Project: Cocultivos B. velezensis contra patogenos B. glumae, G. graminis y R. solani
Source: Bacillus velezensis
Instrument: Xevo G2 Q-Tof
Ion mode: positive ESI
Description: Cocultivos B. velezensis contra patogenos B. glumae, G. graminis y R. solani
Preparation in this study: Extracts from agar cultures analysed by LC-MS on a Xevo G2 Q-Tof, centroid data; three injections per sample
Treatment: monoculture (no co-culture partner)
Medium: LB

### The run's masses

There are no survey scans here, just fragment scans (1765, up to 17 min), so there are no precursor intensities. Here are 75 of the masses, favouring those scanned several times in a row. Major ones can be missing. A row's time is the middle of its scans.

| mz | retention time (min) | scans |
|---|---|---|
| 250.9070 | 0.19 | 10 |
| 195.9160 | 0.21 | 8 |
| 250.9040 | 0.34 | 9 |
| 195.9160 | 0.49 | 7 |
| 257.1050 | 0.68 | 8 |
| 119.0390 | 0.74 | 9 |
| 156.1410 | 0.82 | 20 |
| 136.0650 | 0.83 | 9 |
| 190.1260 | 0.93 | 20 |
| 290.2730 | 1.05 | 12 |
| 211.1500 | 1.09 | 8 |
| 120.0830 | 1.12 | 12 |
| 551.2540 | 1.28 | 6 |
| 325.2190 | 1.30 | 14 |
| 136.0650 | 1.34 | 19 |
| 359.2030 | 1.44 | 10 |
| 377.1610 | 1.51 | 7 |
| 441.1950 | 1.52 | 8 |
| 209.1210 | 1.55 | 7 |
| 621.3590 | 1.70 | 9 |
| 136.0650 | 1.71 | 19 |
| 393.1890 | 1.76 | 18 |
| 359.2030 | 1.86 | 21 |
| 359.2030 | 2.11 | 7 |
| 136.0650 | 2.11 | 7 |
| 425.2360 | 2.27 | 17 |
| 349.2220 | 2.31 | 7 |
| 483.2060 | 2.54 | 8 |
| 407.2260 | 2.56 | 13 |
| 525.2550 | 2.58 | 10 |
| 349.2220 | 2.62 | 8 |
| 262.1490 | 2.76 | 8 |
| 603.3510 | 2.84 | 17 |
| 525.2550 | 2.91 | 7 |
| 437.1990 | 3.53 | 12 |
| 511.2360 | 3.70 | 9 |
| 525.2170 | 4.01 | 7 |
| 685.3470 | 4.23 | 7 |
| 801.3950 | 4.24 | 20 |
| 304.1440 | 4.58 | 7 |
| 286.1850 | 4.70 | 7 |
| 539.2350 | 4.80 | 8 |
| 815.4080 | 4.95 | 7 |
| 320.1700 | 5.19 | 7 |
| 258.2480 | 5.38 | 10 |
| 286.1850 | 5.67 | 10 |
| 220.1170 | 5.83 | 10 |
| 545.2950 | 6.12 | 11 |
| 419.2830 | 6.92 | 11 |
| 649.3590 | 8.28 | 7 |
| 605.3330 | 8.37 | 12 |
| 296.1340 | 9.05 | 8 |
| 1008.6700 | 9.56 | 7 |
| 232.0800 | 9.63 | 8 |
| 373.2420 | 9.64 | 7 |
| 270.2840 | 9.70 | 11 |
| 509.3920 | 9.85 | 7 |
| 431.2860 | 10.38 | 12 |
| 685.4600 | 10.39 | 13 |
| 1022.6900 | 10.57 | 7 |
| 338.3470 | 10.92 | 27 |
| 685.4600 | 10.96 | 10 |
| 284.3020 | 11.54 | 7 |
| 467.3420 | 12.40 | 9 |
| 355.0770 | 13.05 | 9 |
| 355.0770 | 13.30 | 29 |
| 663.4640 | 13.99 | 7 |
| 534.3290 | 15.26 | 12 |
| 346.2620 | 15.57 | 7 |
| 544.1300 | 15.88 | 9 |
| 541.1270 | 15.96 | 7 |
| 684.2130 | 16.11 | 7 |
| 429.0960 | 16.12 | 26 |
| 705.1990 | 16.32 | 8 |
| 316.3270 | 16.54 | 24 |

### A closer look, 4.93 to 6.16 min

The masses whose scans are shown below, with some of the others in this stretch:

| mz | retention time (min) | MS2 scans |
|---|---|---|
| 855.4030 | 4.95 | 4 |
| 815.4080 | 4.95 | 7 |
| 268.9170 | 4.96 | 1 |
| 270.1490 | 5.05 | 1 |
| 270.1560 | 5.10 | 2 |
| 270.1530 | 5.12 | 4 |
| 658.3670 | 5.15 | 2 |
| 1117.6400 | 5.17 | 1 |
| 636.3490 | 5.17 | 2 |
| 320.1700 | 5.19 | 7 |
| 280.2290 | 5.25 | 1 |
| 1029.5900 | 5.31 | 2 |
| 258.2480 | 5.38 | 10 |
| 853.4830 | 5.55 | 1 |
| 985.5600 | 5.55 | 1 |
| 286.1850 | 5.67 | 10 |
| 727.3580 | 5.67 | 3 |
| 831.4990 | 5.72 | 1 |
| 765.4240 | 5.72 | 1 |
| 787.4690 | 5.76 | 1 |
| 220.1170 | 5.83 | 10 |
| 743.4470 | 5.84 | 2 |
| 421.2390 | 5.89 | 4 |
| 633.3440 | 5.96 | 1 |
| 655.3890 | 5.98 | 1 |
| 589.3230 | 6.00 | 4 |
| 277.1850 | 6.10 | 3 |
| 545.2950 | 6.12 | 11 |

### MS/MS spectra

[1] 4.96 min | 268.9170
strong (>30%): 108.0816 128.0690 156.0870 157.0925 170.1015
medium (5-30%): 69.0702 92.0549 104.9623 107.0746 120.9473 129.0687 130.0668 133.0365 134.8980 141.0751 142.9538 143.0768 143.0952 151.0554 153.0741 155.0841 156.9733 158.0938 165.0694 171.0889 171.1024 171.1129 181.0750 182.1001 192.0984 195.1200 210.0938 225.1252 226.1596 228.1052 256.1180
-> Not annotated.

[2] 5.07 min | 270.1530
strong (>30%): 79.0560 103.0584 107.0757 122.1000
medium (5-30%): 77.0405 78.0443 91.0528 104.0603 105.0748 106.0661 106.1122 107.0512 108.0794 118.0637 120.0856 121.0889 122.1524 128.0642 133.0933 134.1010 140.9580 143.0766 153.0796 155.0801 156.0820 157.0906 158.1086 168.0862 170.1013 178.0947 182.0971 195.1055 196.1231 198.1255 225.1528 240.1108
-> By mass alone: 106.0661 C7H8N+.

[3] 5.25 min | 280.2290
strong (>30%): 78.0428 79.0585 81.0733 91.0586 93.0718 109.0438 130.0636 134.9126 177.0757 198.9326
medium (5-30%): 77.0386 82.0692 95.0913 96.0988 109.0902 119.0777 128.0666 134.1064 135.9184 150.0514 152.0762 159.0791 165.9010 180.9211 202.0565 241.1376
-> Ion formula probably C17H30NO2+. Much of the strong signal is not assigned to this ion.

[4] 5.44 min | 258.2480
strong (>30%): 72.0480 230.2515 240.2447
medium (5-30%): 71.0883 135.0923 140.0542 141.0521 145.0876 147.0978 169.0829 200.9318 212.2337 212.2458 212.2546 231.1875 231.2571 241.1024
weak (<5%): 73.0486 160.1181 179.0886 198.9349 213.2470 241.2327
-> Losses from the precursor: CO to 230.2515.

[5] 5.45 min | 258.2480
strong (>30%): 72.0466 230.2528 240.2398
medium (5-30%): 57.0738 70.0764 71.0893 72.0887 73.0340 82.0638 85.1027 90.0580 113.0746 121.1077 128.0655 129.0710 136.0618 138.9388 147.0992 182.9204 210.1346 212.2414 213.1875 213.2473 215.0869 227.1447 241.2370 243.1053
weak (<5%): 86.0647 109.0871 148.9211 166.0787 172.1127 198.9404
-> Losses from the precursor: CO to 230.2528, CH2O2 to 212.2414.

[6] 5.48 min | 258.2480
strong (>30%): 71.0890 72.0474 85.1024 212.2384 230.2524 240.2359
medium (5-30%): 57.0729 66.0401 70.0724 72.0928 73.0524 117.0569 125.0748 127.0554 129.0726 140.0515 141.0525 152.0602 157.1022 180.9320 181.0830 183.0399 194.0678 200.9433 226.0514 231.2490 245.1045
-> Losses from the precursor: H2O to 240.2359, CO to 230.2524.

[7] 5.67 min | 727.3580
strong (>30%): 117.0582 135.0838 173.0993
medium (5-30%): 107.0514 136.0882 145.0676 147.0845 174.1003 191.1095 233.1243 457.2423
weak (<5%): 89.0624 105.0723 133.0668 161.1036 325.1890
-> C39H48FN8O3S+ fits the precursor's mass; [M+H]+ of C39H47FN8O3S. Structure not assigned.

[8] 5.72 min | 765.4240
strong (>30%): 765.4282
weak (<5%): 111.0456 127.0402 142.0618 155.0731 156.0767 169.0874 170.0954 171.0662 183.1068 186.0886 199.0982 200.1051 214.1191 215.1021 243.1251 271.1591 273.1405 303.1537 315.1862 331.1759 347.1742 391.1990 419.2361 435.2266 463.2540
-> By mass alone: 142.0618 C5H8N3O2+, 127.0402 C6H7O3+.

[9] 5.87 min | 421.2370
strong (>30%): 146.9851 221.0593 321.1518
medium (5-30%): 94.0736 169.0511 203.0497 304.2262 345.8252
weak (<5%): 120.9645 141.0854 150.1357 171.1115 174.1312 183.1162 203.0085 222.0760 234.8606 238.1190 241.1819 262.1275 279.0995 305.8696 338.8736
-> Fragments: 279.0995 C9H21NaO6P+, 169.0511 C8H9O4+, 146.9851 C4H4O4P+. [M+Na]+ of C18H39O7P, probably Tri(butoxyethyl)phosphate, CCCCOCCOP(=O)(OCCOCCCC)OCCOCCCC. Class: Organic phosphoric acids and derivatives.
Structure candidates for C18H39O7P [M+Na]+, most likely first: Tri(butoxyethyl)phosphate, CCCCOCCOP(=O)(OCCOCCCC)OCCOCCCC (75%); none of these (25%)

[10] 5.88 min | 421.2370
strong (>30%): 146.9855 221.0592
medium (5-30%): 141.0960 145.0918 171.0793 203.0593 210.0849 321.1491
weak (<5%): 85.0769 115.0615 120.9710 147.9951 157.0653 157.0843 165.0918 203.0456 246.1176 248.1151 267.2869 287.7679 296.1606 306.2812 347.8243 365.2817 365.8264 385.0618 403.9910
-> [M+Na]+ of C18H39O7P; best candidate, uncertain: Tri(butoxyethyl)phosphate, CCCCOCCOP(=O)(OCCOCCCC)OCCOCCCC. Class: Organic phosphoric acids and derivatives. This scan alone may not settle the call.
Structure candidates for C18H39O7P [M+Na]+, most likely first: Tri(butoxyethyl)phosphate, CCCCOCCOP(=O)(OCCOCCCC)OCCOCCCC (69%); none of these (31%)

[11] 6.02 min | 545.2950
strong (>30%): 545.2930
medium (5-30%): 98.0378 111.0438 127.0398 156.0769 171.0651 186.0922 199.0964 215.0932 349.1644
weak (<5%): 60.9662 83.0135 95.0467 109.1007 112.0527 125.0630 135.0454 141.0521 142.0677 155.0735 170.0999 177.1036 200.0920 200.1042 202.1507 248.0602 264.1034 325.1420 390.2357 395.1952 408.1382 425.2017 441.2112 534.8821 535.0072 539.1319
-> By mass alone: 127.0398 C6H7O3+, 83.0135 C4H3O2+.

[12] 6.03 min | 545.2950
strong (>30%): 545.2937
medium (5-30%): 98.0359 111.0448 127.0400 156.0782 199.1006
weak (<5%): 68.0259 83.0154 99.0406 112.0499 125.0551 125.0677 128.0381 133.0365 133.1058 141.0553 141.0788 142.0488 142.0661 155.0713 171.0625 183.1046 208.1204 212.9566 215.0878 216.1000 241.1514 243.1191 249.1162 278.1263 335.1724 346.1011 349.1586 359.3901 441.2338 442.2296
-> By mass alone: 155.0713 C8H11O3+, 142.0661 C10H8N+, 127.0400 C6H7O3+, 111.0448 C6H7O2+.

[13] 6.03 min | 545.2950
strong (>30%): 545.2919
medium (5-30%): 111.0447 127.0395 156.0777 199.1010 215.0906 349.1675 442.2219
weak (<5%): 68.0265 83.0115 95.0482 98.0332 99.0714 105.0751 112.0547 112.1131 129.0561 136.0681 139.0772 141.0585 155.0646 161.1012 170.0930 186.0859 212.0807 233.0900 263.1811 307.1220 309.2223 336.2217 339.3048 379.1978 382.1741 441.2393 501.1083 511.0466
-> By mass alone: 170.0930 C7H12N3O2+, 156.0777 C6H10N3O2+, 129.0561 C6H9O3+, 112.1131 C7H14N+, 111.0447 C6H7O2+.

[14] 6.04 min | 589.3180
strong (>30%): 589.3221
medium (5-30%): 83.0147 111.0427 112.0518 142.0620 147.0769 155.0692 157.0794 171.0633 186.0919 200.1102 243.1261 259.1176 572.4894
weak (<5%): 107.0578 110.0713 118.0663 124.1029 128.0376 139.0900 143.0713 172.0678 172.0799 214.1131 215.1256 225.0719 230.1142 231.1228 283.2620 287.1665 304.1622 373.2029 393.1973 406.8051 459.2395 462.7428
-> By mass alone: 147.0769 C5H11N2O3+, 143.0713 C7H11O3+, 142.0620 C5H8N3O2+, 118.0663 C8H8N+, 110.0713 C5H8N3+.

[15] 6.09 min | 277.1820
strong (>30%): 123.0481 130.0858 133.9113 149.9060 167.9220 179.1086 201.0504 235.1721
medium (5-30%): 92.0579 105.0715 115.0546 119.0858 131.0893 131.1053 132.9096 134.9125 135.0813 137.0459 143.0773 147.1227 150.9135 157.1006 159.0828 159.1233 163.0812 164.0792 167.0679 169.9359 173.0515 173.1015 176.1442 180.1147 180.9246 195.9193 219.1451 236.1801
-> Peaks explained: 179.1086 C11H15O2+, 135.0813 C9H11O+, 119.0858 C9H11+, 115.0546 C9H7+, 105.0715 C8H9+. Composition C17H25O3+; not identified further. Much of the strong signal is not assigned to this ion.

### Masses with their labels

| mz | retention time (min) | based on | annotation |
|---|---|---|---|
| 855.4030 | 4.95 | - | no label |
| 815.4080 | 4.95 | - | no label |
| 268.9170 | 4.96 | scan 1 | no label |
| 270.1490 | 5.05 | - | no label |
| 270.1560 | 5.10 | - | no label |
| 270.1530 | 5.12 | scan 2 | no label |
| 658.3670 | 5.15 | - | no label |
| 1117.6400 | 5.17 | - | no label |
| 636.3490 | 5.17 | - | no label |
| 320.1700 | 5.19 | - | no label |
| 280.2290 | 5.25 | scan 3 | tentatively C17H30NO2+ (the spectrum may be mixed) |
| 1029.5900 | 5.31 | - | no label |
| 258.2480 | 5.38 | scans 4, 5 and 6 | no label |
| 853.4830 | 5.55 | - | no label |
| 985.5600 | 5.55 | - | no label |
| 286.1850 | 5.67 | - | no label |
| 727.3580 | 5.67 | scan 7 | probably C39H47FN8O3S [M+H]+ |
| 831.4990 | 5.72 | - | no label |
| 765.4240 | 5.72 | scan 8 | no label |
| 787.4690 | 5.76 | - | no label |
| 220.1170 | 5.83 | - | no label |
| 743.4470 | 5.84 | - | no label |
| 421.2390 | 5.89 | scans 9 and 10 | likely Tri(butoxyethyl)phosphate, C18H39O7P [M+Na]+, usually a lab contaminant |
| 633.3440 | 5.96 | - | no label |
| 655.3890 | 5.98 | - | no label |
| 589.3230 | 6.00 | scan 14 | no label |
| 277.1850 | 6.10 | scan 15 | probably C17H25O3+ (the spectrum may be mixed) |
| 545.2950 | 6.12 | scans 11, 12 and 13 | no label |